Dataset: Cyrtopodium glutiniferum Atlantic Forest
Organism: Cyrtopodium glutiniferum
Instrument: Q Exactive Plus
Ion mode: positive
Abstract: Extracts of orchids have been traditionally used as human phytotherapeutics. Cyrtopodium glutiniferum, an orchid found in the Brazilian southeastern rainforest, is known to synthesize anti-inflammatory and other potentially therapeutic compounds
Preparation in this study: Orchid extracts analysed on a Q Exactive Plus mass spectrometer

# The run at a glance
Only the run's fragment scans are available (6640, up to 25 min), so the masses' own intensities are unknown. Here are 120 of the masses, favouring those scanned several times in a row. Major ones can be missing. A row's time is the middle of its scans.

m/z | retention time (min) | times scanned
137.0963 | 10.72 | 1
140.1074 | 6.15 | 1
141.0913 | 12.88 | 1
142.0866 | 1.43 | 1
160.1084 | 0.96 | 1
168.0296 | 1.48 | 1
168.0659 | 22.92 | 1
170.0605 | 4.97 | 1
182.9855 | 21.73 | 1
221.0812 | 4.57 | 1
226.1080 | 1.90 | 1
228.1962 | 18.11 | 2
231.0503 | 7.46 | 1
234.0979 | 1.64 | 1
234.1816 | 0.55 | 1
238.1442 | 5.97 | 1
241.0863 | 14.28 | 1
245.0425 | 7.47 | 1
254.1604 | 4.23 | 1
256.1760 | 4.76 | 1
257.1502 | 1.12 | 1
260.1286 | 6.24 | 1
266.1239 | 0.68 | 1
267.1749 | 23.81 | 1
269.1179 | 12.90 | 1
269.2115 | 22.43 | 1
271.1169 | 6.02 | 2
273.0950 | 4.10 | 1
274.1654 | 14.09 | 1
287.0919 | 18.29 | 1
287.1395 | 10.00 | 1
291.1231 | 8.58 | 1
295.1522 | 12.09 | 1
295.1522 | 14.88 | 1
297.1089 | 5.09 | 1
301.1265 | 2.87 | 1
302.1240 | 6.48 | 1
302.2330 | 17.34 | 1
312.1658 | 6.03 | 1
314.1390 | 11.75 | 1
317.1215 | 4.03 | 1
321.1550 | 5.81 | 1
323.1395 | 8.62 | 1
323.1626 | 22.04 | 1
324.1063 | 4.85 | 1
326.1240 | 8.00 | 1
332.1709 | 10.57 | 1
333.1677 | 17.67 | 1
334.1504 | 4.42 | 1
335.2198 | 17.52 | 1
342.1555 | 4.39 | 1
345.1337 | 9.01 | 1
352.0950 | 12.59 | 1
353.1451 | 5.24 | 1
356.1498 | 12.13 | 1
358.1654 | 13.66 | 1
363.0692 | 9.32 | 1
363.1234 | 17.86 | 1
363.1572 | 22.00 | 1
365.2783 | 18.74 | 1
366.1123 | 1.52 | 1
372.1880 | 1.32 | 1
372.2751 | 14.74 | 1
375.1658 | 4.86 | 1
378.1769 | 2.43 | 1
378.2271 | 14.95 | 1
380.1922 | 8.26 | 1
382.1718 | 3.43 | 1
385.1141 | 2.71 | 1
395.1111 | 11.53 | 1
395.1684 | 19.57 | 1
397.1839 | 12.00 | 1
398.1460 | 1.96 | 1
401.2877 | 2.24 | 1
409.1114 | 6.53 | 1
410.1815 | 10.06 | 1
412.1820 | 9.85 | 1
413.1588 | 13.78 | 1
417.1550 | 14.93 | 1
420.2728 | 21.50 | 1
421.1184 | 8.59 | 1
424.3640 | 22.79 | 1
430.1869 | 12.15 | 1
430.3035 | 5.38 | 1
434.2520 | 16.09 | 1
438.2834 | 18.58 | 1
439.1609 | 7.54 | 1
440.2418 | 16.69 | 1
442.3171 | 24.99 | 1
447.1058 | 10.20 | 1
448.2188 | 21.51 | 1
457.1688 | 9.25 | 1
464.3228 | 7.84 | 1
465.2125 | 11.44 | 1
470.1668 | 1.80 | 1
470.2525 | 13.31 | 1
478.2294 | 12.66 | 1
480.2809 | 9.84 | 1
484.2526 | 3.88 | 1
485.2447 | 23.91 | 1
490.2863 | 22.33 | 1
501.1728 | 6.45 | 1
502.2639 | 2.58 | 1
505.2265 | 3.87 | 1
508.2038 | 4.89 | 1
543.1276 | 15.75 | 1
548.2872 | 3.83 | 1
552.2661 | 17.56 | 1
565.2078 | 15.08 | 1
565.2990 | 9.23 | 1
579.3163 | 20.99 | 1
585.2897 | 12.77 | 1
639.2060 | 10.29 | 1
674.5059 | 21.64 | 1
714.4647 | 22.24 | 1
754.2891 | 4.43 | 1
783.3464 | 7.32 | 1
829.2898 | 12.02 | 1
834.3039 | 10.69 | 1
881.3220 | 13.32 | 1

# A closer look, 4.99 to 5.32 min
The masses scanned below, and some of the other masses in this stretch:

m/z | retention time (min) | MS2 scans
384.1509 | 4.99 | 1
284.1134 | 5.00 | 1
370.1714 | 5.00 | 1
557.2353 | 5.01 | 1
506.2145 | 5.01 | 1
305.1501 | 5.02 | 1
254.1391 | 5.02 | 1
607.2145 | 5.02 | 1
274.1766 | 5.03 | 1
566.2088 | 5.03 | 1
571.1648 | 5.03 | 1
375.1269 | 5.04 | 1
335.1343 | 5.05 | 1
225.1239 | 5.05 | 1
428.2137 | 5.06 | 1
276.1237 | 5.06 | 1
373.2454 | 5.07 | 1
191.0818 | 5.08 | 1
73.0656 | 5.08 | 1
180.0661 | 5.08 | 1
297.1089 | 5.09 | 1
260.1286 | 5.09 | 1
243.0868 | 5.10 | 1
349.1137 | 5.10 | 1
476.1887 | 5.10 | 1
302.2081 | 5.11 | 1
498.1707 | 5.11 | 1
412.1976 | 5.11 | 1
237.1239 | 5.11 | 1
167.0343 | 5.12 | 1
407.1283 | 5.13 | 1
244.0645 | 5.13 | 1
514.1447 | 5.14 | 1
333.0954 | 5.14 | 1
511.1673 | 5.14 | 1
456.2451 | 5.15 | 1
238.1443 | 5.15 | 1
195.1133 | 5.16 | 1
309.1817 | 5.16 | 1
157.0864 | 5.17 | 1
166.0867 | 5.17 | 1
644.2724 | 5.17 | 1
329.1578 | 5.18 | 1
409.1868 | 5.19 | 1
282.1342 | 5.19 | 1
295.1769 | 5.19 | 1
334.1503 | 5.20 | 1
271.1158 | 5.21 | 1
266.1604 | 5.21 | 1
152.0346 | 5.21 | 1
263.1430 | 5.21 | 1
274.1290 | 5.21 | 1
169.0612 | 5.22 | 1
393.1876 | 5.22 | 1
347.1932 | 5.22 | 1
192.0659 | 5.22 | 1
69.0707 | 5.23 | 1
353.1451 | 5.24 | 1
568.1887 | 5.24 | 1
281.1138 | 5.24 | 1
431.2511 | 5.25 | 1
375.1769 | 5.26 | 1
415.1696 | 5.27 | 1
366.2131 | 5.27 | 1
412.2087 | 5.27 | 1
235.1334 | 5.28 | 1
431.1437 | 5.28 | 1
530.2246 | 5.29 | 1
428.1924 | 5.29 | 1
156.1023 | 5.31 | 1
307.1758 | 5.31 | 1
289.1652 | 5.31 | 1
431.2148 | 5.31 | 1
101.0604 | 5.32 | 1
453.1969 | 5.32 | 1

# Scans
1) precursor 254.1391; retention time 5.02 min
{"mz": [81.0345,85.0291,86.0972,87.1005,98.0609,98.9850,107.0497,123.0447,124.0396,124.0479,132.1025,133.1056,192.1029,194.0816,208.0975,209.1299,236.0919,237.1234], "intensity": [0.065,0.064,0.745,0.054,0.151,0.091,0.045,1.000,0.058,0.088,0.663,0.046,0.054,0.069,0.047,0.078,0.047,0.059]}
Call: C13H20NO4+; most likely C13H19NO4 as [M+H]+. No structure assigned. Class: Carboxylic acids and derivatives.

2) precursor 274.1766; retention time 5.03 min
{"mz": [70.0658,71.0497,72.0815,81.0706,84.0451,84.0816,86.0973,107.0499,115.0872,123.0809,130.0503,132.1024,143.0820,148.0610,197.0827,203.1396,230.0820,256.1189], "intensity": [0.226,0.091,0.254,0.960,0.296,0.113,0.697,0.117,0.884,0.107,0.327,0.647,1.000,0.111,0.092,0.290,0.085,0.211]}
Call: Fragments: 143.0820 C6H11N2O2+, 115.0872 C5H11N2O+, 81.0706 C6H9+. C12H24N3O4+; most likely C12H23N3O4 as [M+H]+. No structure assigned.

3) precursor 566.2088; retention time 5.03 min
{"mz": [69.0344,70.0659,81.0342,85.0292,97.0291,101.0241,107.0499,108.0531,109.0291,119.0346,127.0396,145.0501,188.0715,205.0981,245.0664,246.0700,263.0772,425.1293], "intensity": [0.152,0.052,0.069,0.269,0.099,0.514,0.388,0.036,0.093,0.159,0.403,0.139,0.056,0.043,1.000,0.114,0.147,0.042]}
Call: Peaks explained: 245.0664 C10H13O7+, 127.0396 C6H7O3+, 107.0499 C7H7O+, 101.0241 C4H5O3+. C23H36NO15+; most likely C23H32O15 as [M+NH4]+. No structure assigned. Class: Saccharolipids.

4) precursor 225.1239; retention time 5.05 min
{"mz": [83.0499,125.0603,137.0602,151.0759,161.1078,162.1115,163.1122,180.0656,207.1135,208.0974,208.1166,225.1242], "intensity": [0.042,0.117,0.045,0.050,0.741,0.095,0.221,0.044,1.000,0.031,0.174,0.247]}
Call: Peaks explained: 207.1135 C11H15N2O2+, 161.1078 C10H13N2+. C11H17N2O3+; most likely C11H16N2O3 as [M+H]+. No structure assigned.

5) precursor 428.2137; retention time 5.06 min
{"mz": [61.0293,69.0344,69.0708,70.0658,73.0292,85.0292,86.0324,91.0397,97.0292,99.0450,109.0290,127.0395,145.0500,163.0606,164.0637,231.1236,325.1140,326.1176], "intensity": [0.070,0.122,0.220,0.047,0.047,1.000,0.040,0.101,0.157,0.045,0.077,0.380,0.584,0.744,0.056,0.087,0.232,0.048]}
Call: Fragments: 163.0606 C6H11O5+, 145.0500 C6H9O4+, 85.0292 C4H5O2+. C17H34NO11+; most likely C17H30O11 as [M+NH4]+. No structure assigned. Class: Fatty Acyls.
Possible structures for C17H30O11 [M+NH4]+ (probability): CC(C)=CCOC1OC(COC2OC(CO)C(O)C(O)C2O)C(O)C(O)C1O: 0.35 | Lentztrehalose B, CC(C)=CCOC1C(CO)OC(OC2OC(CO)C(O)C(O)C2O)C(O)C1O: 0.03 | other: 0.62

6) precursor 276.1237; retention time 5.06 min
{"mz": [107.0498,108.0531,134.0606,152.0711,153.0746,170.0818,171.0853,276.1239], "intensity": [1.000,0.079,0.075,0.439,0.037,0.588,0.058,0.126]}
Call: Assigned ions: 170.0818 C8H12NO3+, 107.0498 C7H7O+. C15H18NO4+; most likely C15H17NO4 as [M+H]+. No structure assigned.

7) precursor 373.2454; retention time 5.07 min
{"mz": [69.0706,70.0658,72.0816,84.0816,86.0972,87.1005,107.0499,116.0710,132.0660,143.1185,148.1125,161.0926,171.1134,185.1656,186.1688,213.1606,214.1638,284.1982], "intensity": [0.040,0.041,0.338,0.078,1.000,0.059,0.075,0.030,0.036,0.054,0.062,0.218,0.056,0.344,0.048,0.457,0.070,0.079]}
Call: Fragments: 213.1606 C11H21N2O2+, 86.0972 C5H12N+. C17H33N4O5+; most likely C17H32N4O5 as [M+H]+. No structure assigned. Class: Polypeptides.
Possible structures for C17H32N4O5 [M+H]+ (probability): CCC(C)C(NC(=O)C(N)C(C)C)C(=O)NC(C)C(=O)NC(C)C(=O)O (in silico): 0.15 | other: 0.85

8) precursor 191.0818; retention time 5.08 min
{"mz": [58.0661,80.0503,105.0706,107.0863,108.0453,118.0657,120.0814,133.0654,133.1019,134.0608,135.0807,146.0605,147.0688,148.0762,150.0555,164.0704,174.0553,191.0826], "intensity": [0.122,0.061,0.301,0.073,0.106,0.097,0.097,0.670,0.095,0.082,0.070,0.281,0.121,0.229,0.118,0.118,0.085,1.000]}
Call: Fragment formulas: 150.0555 C8H8NO2+, 148.0762 C9H10NO+, 146.0605 C9H8NO+, 133.0654 C9H9O+, 108.0453 C6H6NO+, 105.0706 C8H9+. Ion formula C10H11N2O2+; adduct and structure open.

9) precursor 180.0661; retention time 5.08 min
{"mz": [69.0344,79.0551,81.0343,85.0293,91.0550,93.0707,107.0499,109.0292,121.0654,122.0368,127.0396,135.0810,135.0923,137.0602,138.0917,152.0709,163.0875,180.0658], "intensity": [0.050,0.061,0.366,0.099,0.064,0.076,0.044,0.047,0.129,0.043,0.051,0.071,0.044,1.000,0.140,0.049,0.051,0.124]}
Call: Ion formula C9H10NO3+; adduct and structure open.

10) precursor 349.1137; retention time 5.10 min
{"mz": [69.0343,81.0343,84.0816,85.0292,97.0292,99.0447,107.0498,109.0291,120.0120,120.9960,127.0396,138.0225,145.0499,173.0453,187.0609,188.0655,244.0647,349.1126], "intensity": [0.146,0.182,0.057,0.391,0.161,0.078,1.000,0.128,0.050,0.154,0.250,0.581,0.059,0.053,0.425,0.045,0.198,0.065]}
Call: Fragments: 187.0609 C8H11O5+, 107.0498 C7H7O+, 85.0292 C4H5O2+. Ion formula C14H21O10+; adduct and structure open.

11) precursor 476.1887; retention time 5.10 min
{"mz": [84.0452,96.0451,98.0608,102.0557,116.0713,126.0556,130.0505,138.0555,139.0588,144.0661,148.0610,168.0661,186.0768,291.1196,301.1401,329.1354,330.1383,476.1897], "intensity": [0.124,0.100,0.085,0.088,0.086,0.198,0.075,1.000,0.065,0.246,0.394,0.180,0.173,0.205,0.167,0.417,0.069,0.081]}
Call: Fragment formulas: 329.1354 C14H21N2O7+, 138.0555 C7H8NO2+. Level 3: C19H29N3O11 | [M+H]+ | (anNAM)-Ae or isomer | CC(=O)NC1C2OCC(O2)C(O)C1OC(C)C(=O)NC(C)C(=O)NC(CCC(=O)O)C(=O)O. Belongs to Carboxylic acids and derivatives.

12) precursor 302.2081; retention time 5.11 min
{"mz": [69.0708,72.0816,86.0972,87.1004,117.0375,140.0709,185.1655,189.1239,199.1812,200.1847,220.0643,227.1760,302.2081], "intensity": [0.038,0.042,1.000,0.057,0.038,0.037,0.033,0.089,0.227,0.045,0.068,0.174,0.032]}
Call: Assigned ions: 227.1760 C12H23N2O2+, 199.1812 C11H23N2O+, 86.0972 C5H12N+. C14H28N3O4+; most likely C14H27N3O4 as [M+H]+. No structure assigned.

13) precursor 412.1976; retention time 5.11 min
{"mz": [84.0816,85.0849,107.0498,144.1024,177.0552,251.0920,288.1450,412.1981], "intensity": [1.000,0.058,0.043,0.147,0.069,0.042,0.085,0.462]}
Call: Fragment formulas: 288.1450 C13H22NO6+, 144.1024 C7H14NO2+, 84.0816 C5H10N+. Best ion formula, uncertain: C20H30NO8+.

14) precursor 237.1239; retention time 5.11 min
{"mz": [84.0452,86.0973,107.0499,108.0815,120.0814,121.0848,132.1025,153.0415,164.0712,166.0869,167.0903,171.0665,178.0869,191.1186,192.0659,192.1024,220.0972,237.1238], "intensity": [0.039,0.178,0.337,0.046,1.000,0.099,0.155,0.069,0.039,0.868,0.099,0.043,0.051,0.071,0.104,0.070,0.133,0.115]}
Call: Fragments: 166.0869 C9H12NO2+, 120.0814 C8H10N+. C12H17N2O3+; most likely C12H16N2O3 as [M+H]+. No structure assigned. Class: Carboxylic acids and derivatives.
Possible structures for C12H16N2O3 [M+H]+ (probability): Ala-phe, CC(N)C(=O)NC(Cc1ccccc1)C(=O)O: 0.28 | other: 0.72

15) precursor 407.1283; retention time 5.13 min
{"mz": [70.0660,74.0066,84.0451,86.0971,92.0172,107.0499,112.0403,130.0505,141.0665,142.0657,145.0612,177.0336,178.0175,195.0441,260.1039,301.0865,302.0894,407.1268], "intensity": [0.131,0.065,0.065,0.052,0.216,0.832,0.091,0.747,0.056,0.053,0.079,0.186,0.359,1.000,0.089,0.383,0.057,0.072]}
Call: Peaks explained: 301.0865 C12H17N2O5S+, 130.0505 C5H8NO3+, 107.0499 C7H7O+. C19H23N2O6S+; most likely C19H22N2O6S as [M+H]+. No structure assigned. Class: Carboxylic acids and derivatives.

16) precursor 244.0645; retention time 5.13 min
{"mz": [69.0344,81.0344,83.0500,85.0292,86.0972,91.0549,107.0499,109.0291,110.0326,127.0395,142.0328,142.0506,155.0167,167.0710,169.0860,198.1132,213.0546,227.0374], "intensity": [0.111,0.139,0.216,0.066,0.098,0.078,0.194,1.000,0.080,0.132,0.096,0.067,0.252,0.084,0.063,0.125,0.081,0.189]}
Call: Ion formula C10H14NO4S+; adduct and structure open.

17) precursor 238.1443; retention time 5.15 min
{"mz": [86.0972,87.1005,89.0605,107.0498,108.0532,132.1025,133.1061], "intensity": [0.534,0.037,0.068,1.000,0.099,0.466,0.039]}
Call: Assigned ions: 107.0498 C7H7O+, 86.0972 C5H12N+. C13H20NO3+; most likely C13H19NO3 as [M+H]+. No structure assigned. Class: Carboxylic acids and derivatives.

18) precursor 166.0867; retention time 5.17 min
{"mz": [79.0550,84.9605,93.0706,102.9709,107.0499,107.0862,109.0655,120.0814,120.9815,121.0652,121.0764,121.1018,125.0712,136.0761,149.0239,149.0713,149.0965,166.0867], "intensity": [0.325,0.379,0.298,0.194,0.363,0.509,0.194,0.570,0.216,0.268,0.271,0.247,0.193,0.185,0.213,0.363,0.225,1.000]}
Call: Assigned product ions: 120.0814 C8H10N+, 107.0862 C8H11+. Ion formula C9H12NO2+; adduct and structure open.

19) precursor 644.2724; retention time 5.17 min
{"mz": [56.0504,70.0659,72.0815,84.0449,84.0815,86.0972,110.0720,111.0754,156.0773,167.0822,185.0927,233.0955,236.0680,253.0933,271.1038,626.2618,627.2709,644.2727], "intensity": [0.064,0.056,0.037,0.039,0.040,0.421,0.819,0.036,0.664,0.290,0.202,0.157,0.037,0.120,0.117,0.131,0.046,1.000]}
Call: Assigned product ions: 626.2618 C26H40N7O9S+, 185.0927 C8H13N2O3+, 167.0822 C8H11N2O2+, 156.0773 C6H10N3O2+, 110.0720 C5H8N3+, 86.0972 C5H12N+. C26H42N7O10S+; most likely C26H41N7O10S as [M+H]+. No structure assigned. Class: Carboxylic acids and derivatives.

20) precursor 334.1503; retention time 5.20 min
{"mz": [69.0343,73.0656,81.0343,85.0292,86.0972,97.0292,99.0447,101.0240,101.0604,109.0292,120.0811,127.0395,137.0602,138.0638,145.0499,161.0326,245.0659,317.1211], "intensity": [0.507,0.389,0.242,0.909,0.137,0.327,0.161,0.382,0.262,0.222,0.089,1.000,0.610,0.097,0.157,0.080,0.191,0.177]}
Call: Assigned product ions: 137.0602 C8H9O2+, 127.0395 C6H7O3+, 85.0292 C4H5O2+, 69.0343 C4H5O+. C14H24NO8+; most likely C14H20O8 as [M+NH4]+. No structure assigned.

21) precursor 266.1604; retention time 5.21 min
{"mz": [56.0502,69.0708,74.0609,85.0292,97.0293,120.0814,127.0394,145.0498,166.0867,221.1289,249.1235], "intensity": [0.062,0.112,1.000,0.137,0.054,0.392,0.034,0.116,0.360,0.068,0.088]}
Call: Fragments: 166.0867 C9H12NO2+, 145.0498 C6H9O4+, 85.0292 C4H5O2+, 69.0708 C5H9+. Ion formula C11H24NO6+; adduct and structure open.

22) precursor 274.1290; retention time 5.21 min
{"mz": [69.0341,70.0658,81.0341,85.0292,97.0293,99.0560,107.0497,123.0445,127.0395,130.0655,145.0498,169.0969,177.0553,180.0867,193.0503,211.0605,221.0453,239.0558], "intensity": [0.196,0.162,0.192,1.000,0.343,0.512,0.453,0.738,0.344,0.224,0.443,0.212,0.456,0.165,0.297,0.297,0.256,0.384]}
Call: Assigned product ions: 177.0553 C10H9O3+, 145.0498 C6H9O4+, 127.0395 C6H7O3+, 123.0445 C7H7O2+, 107.0497 C7H7O+, 85.0292 C4H5O2+. Ion formula C12H20NO6+; adduct and structure open.

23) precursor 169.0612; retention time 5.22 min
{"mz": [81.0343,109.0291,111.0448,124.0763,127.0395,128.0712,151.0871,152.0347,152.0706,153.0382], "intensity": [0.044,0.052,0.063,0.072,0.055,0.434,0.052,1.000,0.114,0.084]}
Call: Assigned ions: 152.0347 C7H6NO3+, 127.0395 C6H7O3+, 111.0448 C6H7O2+. Ion formula C7H9N2O3+; adduct and structure open.

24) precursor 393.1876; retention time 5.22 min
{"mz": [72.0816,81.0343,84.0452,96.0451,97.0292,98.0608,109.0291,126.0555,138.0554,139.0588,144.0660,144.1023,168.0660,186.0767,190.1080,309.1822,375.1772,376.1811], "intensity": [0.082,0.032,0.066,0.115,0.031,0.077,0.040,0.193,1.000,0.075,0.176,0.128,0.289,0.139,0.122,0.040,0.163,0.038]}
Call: Peaks explained: 168.0660 C8H10NO3+, 138.0554 C7H8NO2+. C16H29N2O9+; most likely C16H28N2O9 as [M+H]+. No structure assigned.
Possible structures for C16H28N2O9 [M+H]+ (probability): CC(=O)NC1C(O)OC(CO)C(O)C1OC(C)C(=O)NC(C(=O)O)C(C)C (in silico): 0.10 | CC(=O)NC(C=O)C(OC(C)C(=O)NC(C(=O)O)C(C)C)C(O)C(O)CO (in silico): 0.03 | other: 0.87

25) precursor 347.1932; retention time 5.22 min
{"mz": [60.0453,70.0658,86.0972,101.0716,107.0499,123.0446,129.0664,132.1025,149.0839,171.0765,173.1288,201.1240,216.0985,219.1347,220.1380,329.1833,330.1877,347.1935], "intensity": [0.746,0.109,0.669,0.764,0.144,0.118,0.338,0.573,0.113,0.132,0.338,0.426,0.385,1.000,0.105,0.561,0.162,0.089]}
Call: Peaks explained: 219.1347 C9H19N2O4+, 101.0716 C4H9N2O+, 86.0972 C5H12N+, 60.0453 C2H6NO+. C14H27N4O6+; most likely C14H26N4O6 as [M+H]+. No structure assigned. Class: Polypeptides.

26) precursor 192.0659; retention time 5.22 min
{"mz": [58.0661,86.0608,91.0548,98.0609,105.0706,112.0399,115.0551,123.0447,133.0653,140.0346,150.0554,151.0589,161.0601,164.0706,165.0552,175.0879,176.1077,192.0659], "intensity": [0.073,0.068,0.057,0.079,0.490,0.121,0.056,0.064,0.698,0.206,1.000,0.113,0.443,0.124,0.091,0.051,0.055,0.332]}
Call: Assigned product ions: 150.0554 C8H8NO2+, 133.0653 C9H9O+, 105.0706 C8H9+. Ion formula C10H10NO3+; adduct and structure open.

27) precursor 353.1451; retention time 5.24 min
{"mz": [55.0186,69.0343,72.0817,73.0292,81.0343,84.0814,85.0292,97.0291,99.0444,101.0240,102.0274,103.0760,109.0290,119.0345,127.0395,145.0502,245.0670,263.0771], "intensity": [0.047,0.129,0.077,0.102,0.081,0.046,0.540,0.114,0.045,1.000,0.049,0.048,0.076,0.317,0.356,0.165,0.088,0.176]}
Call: Assigned ions: 127.0395 C6H7O3+, 119.0345 C4H7O4+, 101.0240 C4H5O3+, 85.0292 C4H5O2+. C14H25O10+; most likely C14H24O10 as [M+H]+. No structure assigned. Class: Saccharolipids.

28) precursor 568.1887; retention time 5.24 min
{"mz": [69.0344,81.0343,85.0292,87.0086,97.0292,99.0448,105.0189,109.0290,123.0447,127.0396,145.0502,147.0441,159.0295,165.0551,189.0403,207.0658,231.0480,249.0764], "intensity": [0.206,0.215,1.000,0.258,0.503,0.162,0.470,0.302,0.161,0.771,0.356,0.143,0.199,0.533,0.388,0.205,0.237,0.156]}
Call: Peaks explained: 165.0551 C9H9O3+, 127.0396 C6H7O3+, 85.0292 C4H5O2+. C22H34NO16+; most likely C22H30O16 as [M+NH4]+. No structure assigned. Class: Organooxygen compounds.

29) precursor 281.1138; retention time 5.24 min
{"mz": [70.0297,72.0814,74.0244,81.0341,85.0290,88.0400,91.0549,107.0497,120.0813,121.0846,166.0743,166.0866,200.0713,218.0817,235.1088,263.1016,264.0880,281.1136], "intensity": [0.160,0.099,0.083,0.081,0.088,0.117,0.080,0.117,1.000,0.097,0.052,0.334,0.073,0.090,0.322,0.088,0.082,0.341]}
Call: Neutral losses: CH2O2 to 235.1088. Peaks explained: 235.1088 C12H15N2O3+, 166.0866 C9H12NO2+, 120.0813 C8H10N+. [M+H]+ of C13H16N2O5; a weak lead is Asp-Phe, NC(CC(=O)O)C(=O)NC(Cc1ccccc1)C(=O)O or something close to it. Class: Carboxylic acids and derivatives.

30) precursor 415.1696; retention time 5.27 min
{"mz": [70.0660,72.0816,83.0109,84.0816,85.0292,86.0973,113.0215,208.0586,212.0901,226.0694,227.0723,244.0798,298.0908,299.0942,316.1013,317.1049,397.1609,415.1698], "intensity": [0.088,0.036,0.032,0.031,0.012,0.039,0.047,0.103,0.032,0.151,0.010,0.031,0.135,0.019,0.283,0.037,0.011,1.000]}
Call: Appears at about the same time as scan 24, and together they fit one molecule, C16H28N2O9, as [M+H]+ there and [M+Na]+ here. The ion is then C16H28N2NaO9+.
Possible structures for C16H28N2O9 [M+Na]+ (probability): CC(=O)NC1C(O)OC(CO)C(O)C1OC(C)C(=O)NC(C(=O)O)C(C)C (in silico): 0.11 | CC(=O)NC(C=O)C(OC(C)C(=O)NC(C(=O)O)C(C)C)C(O)C(O)CO (in silico): 0.07 | other: 0.82

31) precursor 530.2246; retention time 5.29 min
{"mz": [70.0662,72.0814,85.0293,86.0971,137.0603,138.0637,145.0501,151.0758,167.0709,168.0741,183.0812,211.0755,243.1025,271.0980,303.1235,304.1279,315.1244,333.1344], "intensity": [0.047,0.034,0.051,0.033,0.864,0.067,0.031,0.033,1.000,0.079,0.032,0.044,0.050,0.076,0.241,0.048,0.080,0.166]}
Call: C24H36NO12+; most likely C24H32O12 as [M+NH4]+. No structure assigned.

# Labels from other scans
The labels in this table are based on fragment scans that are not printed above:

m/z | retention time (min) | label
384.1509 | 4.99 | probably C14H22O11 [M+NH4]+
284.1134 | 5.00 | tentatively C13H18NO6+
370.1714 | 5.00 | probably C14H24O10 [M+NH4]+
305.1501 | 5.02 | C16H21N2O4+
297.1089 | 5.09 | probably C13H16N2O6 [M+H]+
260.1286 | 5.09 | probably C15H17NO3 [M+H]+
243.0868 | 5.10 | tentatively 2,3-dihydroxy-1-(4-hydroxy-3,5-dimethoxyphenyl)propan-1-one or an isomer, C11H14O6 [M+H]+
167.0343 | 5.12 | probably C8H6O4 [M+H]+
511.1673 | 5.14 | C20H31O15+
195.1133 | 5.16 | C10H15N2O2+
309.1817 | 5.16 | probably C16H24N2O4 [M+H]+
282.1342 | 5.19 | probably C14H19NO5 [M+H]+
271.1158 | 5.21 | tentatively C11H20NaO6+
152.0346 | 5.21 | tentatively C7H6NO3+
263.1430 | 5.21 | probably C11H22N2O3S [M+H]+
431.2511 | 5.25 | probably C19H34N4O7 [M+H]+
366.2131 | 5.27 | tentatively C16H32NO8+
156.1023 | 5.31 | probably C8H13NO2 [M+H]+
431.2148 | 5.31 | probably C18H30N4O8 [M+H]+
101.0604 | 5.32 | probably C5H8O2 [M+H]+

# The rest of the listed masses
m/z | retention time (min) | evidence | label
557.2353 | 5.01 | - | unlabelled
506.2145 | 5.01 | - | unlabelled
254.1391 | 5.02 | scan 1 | probably C13H19NO4 [M+H]+
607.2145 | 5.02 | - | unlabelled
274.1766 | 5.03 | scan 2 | probably C12H23N3O4 [M+H]+
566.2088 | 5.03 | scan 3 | probably C23H32O15 [M+NH4]+
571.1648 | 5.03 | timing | probably [M+Na]+ of the molecule that gives 566.2088 (C23H32O15)
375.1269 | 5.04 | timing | probably [M+Na]+ of the molecule that gives 370.1714 (C14H24O10)
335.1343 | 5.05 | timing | probably [M+H-H2O]+ of the molecule that gives 370.1714 (C14H24O10)
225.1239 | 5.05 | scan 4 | probably C11H16N2O3 [M+H]+
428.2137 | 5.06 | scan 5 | probably C17H30O11 [M+NH4]+
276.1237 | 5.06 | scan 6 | probably C15H17NO4 [M+H]+
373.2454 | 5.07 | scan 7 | probably C17H32N4O5 [M+H]+
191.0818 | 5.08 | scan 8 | C10H11N2O2+
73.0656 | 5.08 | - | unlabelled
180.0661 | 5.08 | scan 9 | C9H10NO3+
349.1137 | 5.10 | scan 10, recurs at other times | C14H21O10+ (perhaps background, or a peak's tail)
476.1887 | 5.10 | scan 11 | tentatively (anNAM)-Ae or an isomer, C19H29N3O11 [M+H]+
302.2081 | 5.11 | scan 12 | probably C14H27N3O4 [M+H]+
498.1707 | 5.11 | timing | probably [M+Na]+ of the molecule that gives 476.1887 (tentatively (anNAM)-Ae or an isomer)
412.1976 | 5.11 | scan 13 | tentatively C20H30NO8+
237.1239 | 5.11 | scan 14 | probably C12H16N2O3 [M+H]+
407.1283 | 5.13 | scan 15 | probably C19H22N2O6S [M+H]+
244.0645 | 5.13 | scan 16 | C10H14NO4S+
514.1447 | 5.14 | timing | probably [M+K]+ of the molecule that gives 476.1887 (tentatively (anNAM)-Ae or an isomer)
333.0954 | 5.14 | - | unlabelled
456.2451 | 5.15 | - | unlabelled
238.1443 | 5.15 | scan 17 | probably C13H19NO3 [M+H]+
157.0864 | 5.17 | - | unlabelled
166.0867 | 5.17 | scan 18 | C9H12NO2+
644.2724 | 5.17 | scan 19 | probably C26H41N7O10S [M+H]+
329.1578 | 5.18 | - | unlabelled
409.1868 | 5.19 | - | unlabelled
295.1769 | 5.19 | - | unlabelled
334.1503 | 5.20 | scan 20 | probably C14H20O8 [M+NH4]+
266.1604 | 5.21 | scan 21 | C11H24NO6+
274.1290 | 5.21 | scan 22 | C12H20NO6+
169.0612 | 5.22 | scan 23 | C7H9N2O3+
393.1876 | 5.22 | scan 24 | probably C16H28N2O9 [M+H]+
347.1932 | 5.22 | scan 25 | probably C14H26N4O6 [M+H]+
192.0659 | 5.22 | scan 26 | C10H10NO3+
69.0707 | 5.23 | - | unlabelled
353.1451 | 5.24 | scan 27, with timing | probably C14H24O10 [M+H]+, though it may just be [M+2Na-H]+ of the molecule that gives 309.1817 (C16H24N2O4)
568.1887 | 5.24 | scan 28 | probably C22H30O16 [M+NH4]+
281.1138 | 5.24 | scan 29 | tentatively Asp-Phe or an isomer, C13H16N2O5 [M+H]+
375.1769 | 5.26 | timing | probably [M+H-H2O]+ of the molecule that gives 393.1876 (C16H28N2O9)
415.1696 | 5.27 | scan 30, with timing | probably [M+Na]+ of the molecule that gives 393.1876 (C16H28N2O9)
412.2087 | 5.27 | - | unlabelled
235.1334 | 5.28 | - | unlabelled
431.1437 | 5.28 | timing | probably [M+K]+ of the molecule that gives 393.1876 (C16H28N2O9)
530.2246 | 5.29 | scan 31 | probably C24H32O12 [M+NH4]+
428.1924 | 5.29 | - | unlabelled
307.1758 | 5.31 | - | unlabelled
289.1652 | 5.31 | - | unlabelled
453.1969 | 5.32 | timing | probably [M+Na]+ of the molecule that gives 431.2148 (C18H30N4O8)

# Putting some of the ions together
- At 5.00 min, 3 masses probably come from one molecule, C14H24O10: 370.1714 [M+NH4]+, 375.1269 [M+Na]+ and 335.1343 [M+H-H2O]+.
- At 5.03 min, 2 masses probably come from one molecule, C23H32O15: 566.2088 [M+NH4]+ and 571.1648 [M+Na]+.
- At 5.10 min, 3 masses probably come from one molecule, tentatively (anNAM)-Ae or an isomer (C19H29N3O11): 476.1887 [M+H]+, 498.1707 [M+Na]+ and 514.1447 [M+K]+.
- At 5.22 min, 4 masses probably come from one molecule, C16H28N2O9: 393.1876 [M+H]+, 415.1696 [M+Na]+, 431.1437 [M+K]+ and 375.1769 [M+H-H2O]+.
- At 5.31 min, 2 masses probably come from one molecule, C18H30N4O8: 431.2148 [M+H]+ and 453.1969 [M+Na]+.